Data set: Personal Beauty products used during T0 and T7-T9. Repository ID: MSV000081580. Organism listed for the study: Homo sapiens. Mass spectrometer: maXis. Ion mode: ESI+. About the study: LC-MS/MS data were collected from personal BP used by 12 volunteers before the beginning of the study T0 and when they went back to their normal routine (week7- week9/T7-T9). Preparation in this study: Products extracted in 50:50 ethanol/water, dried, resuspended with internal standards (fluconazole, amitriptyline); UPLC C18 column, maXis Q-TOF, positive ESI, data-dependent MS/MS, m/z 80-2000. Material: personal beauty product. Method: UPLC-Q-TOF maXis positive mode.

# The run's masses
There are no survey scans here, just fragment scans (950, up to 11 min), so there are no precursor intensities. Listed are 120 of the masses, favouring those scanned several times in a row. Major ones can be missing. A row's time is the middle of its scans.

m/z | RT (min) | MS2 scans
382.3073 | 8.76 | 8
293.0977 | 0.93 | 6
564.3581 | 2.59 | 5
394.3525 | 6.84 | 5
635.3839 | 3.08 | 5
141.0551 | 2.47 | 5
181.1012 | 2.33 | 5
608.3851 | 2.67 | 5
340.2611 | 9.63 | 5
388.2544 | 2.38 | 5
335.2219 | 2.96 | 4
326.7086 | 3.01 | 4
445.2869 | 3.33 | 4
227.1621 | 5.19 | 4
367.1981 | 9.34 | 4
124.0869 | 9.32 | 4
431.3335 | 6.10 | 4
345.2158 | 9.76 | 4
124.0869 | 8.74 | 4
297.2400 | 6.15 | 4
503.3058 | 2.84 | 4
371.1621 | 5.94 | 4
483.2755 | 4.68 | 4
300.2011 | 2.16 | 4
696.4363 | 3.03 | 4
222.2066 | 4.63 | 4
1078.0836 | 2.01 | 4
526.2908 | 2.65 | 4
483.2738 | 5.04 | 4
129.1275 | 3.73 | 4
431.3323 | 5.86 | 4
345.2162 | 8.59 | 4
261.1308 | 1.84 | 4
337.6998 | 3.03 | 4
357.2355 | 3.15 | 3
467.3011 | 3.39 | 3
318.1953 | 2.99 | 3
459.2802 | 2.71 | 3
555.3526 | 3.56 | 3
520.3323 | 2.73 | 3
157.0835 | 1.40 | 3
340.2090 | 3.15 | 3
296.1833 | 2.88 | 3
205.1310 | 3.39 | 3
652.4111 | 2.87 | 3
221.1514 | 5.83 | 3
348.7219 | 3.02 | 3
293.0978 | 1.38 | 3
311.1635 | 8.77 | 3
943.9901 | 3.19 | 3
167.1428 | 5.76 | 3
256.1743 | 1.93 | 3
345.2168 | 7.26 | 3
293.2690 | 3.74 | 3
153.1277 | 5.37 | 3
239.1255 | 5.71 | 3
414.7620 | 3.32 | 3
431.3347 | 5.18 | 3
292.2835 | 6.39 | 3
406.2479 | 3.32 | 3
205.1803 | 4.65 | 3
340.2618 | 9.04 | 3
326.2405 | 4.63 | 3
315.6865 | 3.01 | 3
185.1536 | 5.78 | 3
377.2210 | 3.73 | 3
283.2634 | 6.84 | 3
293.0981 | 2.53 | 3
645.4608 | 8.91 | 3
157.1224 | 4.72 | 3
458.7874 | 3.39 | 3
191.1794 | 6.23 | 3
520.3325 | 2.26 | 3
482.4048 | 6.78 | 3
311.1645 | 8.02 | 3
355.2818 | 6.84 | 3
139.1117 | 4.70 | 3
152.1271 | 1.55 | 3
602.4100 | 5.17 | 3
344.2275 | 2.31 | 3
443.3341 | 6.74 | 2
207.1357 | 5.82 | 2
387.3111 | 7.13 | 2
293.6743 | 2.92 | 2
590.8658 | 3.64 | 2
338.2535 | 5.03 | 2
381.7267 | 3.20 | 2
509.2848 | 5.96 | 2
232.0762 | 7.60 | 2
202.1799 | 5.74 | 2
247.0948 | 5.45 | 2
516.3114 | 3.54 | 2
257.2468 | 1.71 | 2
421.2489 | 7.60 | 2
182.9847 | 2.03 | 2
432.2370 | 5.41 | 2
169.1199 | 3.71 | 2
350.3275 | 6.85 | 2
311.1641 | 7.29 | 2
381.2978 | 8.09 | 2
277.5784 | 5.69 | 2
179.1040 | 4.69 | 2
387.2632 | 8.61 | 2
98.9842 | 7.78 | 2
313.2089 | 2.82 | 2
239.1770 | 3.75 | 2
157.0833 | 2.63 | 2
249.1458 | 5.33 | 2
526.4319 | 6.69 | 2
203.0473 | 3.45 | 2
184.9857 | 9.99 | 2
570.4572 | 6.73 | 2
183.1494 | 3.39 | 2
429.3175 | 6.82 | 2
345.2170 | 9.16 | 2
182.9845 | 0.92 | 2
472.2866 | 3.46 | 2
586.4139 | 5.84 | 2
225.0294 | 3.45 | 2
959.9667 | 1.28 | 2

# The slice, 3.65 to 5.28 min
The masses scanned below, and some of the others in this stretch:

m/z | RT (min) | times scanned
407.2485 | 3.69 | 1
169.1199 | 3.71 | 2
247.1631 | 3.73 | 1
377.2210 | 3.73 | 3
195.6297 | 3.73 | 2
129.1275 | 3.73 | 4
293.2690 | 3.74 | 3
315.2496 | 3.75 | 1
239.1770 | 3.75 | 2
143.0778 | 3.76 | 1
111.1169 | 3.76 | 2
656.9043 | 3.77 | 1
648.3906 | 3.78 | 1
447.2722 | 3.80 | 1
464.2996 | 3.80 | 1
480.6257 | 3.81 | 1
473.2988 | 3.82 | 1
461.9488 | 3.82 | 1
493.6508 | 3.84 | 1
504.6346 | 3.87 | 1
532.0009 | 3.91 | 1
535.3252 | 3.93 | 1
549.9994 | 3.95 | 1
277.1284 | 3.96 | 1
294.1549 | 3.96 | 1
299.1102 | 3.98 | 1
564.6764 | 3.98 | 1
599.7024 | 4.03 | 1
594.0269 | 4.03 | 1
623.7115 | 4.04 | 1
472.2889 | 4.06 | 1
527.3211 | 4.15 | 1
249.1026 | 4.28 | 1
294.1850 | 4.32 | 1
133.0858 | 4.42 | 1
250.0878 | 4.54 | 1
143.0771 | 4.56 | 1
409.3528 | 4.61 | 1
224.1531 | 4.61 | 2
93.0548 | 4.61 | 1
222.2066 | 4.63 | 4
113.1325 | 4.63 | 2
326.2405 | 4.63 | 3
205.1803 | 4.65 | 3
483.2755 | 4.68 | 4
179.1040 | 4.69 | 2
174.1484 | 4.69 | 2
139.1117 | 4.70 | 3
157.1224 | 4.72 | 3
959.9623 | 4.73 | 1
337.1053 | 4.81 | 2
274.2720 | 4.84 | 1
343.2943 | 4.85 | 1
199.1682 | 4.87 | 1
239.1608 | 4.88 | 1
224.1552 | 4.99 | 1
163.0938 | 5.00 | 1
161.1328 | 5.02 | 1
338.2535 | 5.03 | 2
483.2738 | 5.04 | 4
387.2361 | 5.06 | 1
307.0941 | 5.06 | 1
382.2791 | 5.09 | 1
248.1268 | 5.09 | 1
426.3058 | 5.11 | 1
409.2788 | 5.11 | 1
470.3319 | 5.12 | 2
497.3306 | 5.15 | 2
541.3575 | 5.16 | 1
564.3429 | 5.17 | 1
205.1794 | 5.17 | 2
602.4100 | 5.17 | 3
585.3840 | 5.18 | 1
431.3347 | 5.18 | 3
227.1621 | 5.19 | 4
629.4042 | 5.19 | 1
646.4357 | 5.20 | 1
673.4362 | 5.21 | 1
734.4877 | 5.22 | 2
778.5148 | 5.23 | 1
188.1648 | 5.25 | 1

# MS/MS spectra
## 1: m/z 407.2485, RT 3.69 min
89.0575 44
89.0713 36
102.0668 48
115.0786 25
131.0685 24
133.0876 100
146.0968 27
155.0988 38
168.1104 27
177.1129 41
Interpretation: Fragments with one fitting formula: 146.0968 C10H12N+, 89.0713 C3H9N2O+.

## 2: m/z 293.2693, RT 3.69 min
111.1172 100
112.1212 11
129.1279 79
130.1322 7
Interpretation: Composition C16H37O4+; not identified further. Estimated probability 0.99.
Peaks: m/z 111.1172 C8H15+; m/z 129.1279 C8H17O+

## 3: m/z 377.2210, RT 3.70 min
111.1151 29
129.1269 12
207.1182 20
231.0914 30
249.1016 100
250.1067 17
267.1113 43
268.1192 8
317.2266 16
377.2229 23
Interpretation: Candidate ion formulas, none certain: C17H34N2O5P+ 0.12.

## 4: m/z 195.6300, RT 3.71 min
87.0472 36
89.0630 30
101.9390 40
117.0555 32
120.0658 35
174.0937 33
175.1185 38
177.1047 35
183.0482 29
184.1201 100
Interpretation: Unassigned.

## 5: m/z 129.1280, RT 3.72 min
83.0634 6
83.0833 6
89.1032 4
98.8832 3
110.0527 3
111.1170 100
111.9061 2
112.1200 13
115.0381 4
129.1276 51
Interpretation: Composition C8H17O+; not identified further. This scan alone may not settle the call. Estimated probability 0.98.
Candidates for C8H16O [M+H]+, with the chance of each: 2,5-diethyloxolane, CCC1CCC(CC)O1: 0.06; 2,2,3,4,4-pentamethyloxetane, CC1C(C)(C)OC1(C)C: 0.05; 2,2,5,5-Tetramethyltetrahydrofuran, CC1(C)CCC(C)(C)O1: 0.04; 3,5-dimethylcyclohexanol, CC1CC(C)CC(O)C1: 0.03; 2,5-dimethylhex-5-en-2-ol, C=C(C)CCC(C)(C)O: 0.03; something else: 0.79
Peaks: m/z 111.1170 C8H15+ (loss of H2O); m/z 129.1276 precursor

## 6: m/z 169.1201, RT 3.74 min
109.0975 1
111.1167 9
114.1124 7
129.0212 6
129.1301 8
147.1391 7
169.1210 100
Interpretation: Unknown.

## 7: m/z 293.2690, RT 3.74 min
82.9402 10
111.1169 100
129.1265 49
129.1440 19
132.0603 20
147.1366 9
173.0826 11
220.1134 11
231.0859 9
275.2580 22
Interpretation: Composition C16H37O4+; not identified further. This scan alone may not settle the call. Estimated probability 0.97.
Peaks: m/z 111.1169 C8H15+; m/z 129.1265 C8H17O+; m/z 147.1366 C8H19O2+; m/z 275.2580 C16H35O3+ (loss of H2O)

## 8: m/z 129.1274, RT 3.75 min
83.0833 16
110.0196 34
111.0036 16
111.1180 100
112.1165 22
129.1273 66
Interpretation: Ion C8H17O+, likely [M+H]+ of C8H16O; structure open. Estimated probability 0.87.
Candidates for C8H16O [M+H]+, with the chance of each: 3,5-dimethylcyclohexanol, CC1CC(C)CC(O)C1: 0.15; 2,5-diethyloxolane, CCC1CCC(CC)O1: 0.05; 3,4-Dimethylcyclohexanol, CC1CCC(O)CC1C: 0.04; something else: 0.76
Peaks: m/z 111.1180 C8H15+ (loss of H2O); m/z 129.1273 precursor

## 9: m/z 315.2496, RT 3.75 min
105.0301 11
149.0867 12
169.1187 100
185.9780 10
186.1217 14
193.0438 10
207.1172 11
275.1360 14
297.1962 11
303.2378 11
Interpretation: Composition C16H36NaO4+; not identified further. This ion alone may not settle the call. Estimated probability 0.95.
Peaks: m/z 169.1187 C8H18NaO2+

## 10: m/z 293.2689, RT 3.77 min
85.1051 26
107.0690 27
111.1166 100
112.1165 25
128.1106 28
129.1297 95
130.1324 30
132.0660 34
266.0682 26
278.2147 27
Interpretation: Composition C16H37O4+; not identified further. This scan alone may not settle the call. Some main peaks are unassigned, so the spectrum may be mixed.

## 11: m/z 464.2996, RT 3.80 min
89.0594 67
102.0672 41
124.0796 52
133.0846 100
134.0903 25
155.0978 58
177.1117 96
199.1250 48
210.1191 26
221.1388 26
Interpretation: Fragments with one fitting formula: 89.0594 C4H9O2+.

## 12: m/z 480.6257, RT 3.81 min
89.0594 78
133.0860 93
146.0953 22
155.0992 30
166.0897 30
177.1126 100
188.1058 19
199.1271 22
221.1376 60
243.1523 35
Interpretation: Fragments with one fitting formula: 89.0594 C4H9O2+.

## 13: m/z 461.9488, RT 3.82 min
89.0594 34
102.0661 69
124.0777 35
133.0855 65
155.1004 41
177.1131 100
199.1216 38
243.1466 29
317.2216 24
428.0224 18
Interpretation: Fragments with one fitting formula: 89.0594 C4H9O2+.

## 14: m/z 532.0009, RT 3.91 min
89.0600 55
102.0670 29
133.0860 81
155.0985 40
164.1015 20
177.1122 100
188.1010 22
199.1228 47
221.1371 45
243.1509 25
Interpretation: Fragments with one fitting formula: 89.0600 C4H9O2+.

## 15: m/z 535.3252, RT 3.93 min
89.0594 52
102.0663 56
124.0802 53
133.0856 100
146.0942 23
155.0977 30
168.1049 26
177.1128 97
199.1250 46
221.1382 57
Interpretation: Fragments with one fitting formula: 89.0594 C4H9O2+.

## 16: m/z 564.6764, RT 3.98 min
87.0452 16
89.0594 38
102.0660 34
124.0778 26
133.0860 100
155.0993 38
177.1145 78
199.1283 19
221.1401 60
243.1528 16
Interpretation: Fragments with one fitting formula: 89.0594 C4H9O2+, 87.0452 C4H7O2+.

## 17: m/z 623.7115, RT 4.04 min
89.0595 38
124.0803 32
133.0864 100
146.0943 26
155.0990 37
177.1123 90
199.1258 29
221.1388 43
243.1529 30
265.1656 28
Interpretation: Fragments with one fitting formula: 89.0595 C4H9O2+.

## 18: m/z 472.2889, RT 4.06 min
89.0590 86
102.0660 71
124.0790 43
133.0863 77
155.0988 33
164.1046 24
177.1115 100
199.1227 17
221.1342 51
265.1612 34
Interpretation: Fragments with one fitting formula: 89.0590 C4H9O2+.

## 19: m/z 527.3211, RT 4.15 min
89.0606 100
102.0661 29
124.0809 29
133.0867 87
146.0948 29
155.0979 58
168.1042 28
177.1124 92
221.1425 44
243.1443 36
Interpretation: Best ion formula, uncertain: C28H47O9+. Estimated probability 0.63.
Peaks: m/z 89.0606 C4H9O2+; m/z 133.0867 C6H13O3+; m/z 177.1124 C8H17O4+

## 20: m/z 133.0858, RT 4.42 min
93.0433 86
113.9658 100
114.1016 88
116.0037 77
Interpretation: Composition C6H13O3+; not identified further. Some main peaks are unassigned, so the spectrum may be mixed.

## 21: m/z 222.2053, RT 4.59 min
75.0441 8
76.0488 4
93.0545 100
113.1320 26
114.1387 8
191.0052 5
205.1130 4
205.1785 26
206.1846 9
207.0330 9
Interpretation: Ion C11H28NO3+, likely [M+NH4]+ of C11H24O3; structure open. Estimated probability 0.96.
Peaks: m/z 75.0441 C3H7O2+; m/z 93.0545 C3H9O3+; m/z 113.1320 C8H17+; m/z 205.1785 C11H25O3+ (loss of NH3)

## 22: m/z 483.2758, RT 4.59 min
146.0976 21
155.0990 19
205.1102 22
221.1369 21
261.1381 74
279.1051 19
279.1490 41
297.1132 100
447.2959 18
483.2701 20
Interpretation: Losses from the precursor: HCl to 447.2959.

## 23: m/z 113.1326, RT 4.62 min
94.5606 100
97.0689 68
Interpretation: Best ion formula, uncertain: C8H17+. Possibly formed in the source. Some main peaks are unassigned, so the spectrum may be mixed.

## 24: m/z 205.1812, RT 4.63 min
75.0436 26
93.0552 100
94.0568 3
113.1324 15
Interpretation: Comes out with scan 21, and the two masses fit one molecule, C11H24O3, as [M+NH4]+ there and [M+H]+ here. That would make the ion C11H25O3+.
Peaks: m/z 75.0436 C3H7O2+; m/z 93.0552 C3H9O3+; m/z 113.1324 C8H17+ (loss of C3H8O3)

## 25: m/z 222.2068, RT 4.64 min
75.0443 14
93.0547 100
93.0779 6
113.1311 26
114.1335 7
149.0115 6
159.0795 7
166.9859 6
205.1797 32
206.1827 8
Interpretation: Best ion formula, uncertain: C11H28NO3+. This scan alone may not settle the call. Estimated probability 0.78.
Peaks: m/z 75.0443 C3H7O2+; m/z 93.0547 C3H9O3+; m/z 113.1311 C8H17+; m/z 205.1797 C11H25O3+ (loss of NH3)

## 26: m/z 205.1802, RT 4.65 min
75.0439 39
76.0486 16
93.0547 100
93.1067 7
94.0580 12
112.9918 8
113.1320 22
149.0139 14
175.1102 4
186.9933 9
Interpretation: Comes out with scan 21, and the two masses fit one molecule, C11H24O3, as [M+NH4]+ there and [M+H]+ here. So this ion is probably C11H25O3+.
Peaks: m/z 75.0439 C3H7O2+; m/z 93.0547 C3H9O3+; m/z 113.1320 C8H17+ (loss of C3H8O3)

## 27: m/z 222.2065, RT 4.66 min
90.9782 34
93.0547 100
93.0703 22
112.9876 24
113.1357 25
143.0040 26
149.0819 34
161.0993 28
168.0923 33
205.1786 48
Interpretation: Best ion formula, uncertain: C11H28NO3+. Some main peaks are unassigned, so the spectrum may be mixed.

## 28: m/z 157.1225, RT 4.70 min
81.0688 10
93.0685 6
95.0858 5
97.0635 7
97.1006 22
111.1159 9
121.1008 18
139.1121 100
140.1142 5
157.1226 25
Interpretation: Composition C9H17O2+; not identified further. Estimated probability 1.00. Class: Lactones.
Peaks: m/z 81.0688 C6H9+ (loss of C3H8O2); m/z 93.0685 C7H9+; m/z 95.0858 C7H11+ (loss of C2H6O2); m/z 97.0635 C6H9O+ (loss of C3H8O); m/z 97.1006 C7H13+ (loss of C2H4O2); m/z 111.1159 C8H15+ (loss of CH2O2); m/z 121.1008 C9H13+ (loss of 2 H2O); m/z 139.1121 C9H15O+ (loss of H2O); m/z 157.1226 precursor

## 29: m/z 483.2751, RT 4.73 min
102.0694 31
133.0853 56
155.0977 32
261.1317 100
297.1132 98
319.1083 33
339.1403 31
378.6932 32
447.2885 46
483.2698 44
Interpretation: Unassigned.

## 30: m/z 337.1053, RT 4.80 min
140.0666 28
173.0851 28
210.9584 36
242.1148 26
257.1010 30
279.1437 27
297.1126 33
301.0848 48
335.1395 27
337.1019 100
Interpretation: Losses from the precursor: 2 H2O to 301.0848.

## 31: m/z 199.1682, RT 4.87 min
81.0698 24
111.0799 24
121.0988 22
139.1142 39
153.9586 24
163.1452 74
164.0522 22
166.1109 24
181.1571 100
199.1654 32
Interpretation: Ion C12H23O2+, likely [M+H]+ of C12H22O2; structure open.

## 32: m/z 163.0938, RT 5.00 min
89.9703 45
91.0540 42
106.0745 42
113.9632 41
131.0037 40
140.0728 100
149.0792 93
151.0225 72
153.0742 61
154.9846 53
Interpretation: Not annotated.

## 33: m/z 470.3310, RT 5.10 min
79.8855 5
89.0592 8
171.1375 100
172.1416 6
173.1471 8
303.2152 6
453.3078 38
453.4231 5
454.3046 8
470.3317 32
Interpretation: Ion C22H48NO9+, likely [M+NH4]+ of C22H44O9; structure open. Estimated probability 0.92. Class: Fatty Acyls.
Candidates for C22H44O9 [M+NH4]+, with the chance of each: CCCCCCCC(=O)OCCOCCOCCOCCOCCOCCOCCO: 0.49; CCCCC(CC)C(=O)OCCOCCOCCOCCOCCOCCOCCO: 0.25; something else: 0.26
Peaks: m/z 89.0592 C4H9O2+; m/z 171.1375 C10H19O2+; m/z 453.3078 C22H45O9+ (loss of NH3); m/z 454.3046 C21H44NO9+ (loss of CH4); m/z 470.3317 precursor

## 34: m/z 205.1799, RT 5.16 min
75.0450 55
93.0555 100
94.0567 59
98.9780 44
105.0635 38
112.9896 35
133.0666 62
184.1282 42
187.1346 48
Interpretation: Tentatively the lipid MG O-8:0 (C11H24O3, [M+H]+). Some main peaks are unassigned, so the spectrum may be mixed.

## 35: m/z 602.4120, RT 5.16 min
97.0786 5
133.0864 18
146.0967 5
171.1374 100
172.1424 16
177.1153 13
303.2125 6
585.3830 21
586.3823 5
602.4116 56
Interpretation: Best ion formula, uncertain: C28H60NO12+. Estimated probability 0.52.
Peaks: m/z 133.0864 C6H13O3+; m/z 146.0967 C10H12N+; m/z 171.1374 C10H19O2+; m/z 303.2125 C23H27+; m/z 585.3830 C28H57O12+ (loss of NH3); m/z 586.3823 C27H56NO12+ (loss of CH4); m/z 602.4116 precursor

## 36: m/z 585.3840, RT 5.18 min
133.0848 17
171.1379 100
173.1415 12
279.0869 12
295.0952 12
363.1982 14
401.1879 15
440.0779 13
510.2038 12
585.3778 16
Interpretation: Best ion formula, uncertain: C28H57O12+. Estimated probability 0.60.
Candidates for C28H56O12 [M+H]+, with the chance of each: CCCCCCCC(=O)OCCOCCOCCOCCOCCOCCOCCOCCOCCOCCO: 0.08; CCCCC(CC)C(=O)OCCOCCOCCOCCOCCOCCOCCOCCOCCOCCO: 0.05; something else: 0.87
Peaks: m/z 133.0848 C6H13O3+; m/z 171.1379 C10H19O2+; m/z 279.0869 C14H15O6+; m/z 585.3778 precursor

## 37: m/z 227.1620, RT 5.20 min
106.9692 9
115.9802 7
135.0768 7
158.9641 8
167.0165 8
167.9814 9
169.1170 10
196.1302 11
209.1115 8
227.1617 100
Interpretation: Appears at about the same time as scan 34, and the two masses fit one molecule, C11H24O3, as [M+H]+ there and [M+Na]+ here. So this ion is probably C11H24NaO3+.

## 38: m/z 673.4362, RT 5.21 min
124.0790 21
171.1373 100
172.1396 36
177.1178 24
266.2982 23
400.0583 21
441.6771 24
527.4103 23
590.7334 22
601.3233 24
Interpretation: No confident match or formula.

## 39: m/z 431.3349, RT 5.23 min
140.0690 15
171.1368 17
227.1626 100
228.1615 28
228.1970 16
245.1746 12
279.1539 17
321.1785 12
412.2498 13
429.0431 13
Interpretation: Appears at about the same time as scan 34, and together they fit one molecule, C11H24O3, as [M+H]+ there and [2M+Na]+ here. The ion is then C22H48NaO6+.

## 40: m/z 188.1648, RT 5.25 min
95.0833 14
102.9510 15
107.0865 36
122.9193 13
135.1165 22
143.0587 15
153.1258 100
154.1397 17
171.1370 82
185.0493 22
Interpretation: Ion C10H22NO2+, likely [M+H]+ of C10H21NO2; structure open. Estimated probability 0.90.
Candidates for C10H18O2 [M+NH4]+, with the chance of each: gamma-Decalactone, CCCCCCC1CCC(=O)O1: 0.12; delta-Decalactone, CCCCCC1CCCC(=O)O1: 0.11; something else: 0.77
Peaks: m/z 107.0865 C8H11+; m/z 135.1165 C10H15+ (loss of 2 H2O + NH3); m/z 153.1258 C10H17O+ (loss of H2O + NH3); m/z 171.1370 C10H19O2+ (loss of NH3)

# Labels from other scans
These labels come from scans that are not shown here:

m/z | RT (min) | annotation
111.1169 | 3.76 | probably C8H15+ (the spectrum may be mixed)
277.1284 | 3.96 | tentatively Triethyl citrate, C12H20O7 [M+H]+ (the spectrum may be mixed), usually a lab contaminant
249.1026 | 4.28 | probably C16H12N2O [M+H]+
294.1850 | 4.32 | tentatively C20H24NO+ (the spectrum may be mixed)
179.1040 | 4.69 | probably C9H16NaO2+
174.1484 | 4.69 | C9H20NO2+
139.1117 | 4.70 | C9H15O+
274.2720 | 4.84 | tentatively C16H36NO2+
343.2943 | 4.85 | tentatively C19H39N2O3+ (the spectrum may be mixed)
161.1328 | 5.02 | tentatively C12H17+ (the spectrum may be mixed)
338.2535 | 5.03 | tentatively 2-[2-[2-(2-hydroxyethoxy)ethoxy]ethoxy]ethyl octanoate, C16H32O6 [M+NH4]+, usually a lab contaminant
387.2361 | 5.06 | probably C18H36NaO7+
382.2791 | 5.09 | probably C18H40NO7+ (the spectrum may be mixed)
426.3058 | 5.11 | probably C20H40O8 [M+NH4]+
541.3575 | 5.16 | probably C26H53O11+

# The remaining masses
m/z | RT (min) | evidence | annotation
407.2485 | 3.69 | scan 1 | no label
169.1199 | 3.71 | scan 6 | no label
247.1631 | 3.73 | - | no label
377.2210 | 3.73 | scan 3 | no label
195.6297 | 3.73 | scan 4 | no label
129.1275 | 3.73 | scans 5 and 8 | probably C8H16O [M+H]+
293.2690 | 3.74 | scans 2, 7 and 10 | C16H37O4+
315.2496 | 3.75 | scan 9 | probably C16H36NaO4+
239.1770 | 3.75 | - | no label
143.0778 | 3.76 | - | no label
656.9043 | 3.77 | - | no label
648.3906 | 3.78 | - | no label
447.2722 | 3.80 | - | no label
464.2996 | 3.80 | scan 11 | no label
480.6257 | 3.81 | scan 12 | no label
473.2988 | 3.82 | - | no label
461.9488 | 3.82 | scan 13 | no label
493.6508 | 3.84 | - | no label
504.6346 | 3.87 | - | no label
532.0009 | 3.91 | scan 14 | no label
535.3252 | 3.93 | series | likely an ethoxylated polymer, in a series with steps of C2H4O
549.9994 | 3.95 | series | likely an ethoxylated polymer, in a series with steps of C2H4O
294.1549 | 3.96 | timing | probably [M+NH4]+ of the molecule that gives 277.1284 (tentatively Triethyl citrate), usually a lab contaminant
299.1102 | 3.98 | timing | probably [M+Na]+ of the molecule that gives 277.1284 (tentatively Triethyl citrate), usually a lab contaminant
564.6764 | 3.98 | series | likely an ethoxylated polymer, in a series with steps of C2H4O
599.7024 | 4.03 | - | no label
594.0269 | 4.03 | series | likely an ethoxylated polymer, in a series with steps of C2H4O
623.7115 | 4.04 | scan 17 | no label
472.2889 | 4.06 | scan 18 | no label
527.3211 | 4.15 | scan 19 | tentatively C28H47O9+
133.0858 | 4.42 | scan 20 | probably C6H13O3+ (the spectrum may be mixed)
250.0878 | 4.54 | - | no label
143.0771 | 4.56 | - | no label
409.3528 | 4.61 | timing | probably [2M+H]+ of the molecule that gives 205.1803 (C11H24O3)
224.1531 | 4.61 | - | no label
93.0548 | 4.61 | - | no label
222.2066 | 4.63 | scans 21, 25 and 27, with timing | probably [M+NH4]+ of the molecule that gives 205.1803 (C11H24O3)
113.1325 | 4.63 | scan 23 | tentatively C8H17+ (the spectrum may be mixed)
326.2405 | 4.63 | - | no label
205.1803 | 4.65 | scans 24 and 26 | probably C11H24O3 [M+H]+
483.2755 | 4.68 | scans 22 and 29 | no label
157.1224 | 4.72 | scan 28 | C9H17O2+
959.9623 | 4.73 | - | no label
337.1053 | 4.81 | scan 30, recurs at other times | no label (perhaps background, or a peak's tail)
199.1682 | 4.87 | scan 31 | probably C12H22O2 [M+H]+
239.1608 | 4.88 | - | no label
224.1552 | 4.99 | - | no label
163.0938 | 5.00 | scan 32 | no label
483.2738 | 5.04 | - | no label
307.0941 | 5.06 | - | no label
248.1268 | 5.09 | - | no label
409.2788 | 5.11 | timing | probably [M+H]+ of the molecule that gives 426.3058 (C20H40O8)
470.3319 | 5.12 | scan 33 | probably C22H44O9 [M+NH4]+
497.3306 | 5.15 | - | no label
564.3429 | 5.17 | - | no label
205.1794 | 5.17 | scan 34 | tentatively MG O-8:0, C11H24O3 [M+H]+ (the spectrum may be mixed)
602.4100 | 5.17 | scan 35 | tentatively C28H60NO12+, in a PEG-type series, so probably a contaminant
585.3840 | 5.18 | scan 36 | tentatively C28H57O12+
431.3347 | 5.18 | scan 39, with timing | probably [2M+Na]+ of the molecule that gives 205.1794 (tentatively MG O-8:0)
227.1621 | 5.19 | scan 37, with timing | probably [M+Na]+ of the molecule that gives 205.1794 (tentatively MG O-8:0)
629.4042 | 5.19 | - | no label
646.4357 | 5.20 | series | likely an ethoxylated polymer, in a series with steps of C2H4O
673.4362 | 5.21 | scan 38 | no label
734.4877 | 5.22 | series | likely an ethoxylated polymer, in a series with steps of C2H4O
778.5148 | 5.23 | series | likely an ethoxylated polymer, in a series with steps of C2H4O
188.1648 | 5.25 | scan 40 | probably C10H21NO2 [M+H]+

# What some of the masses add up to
- At 3.96 min, 3 masses probably come from one molecule, tentatively Triethyl citrate (C12H20O7), usually a lab contaminant: 277.1284 [M+H]+, 299.1102 [M+Na]+ and 294.1549 [M+NH4]+.
- At 4.65 min, 3 masses probably come from one molecule, C11H24O3: 205.1803 [M+H]+, 222.2066 [M+NH4]+ and 409.3528 [2M+H]+.
- At 5.11 min, 2 masses probably come from one molecule, C20H40O8: 426.3058 [M+NH4]+ and 409.2788 [M+H]+.
- At 5.17 min, 3 masses probably come from one molecule, tentatively MG O-8:0 (C11H24O3): 205.1794 [M+H]+, 227.1621 [M+Na]+ and 431.3347 [2M+Na]+.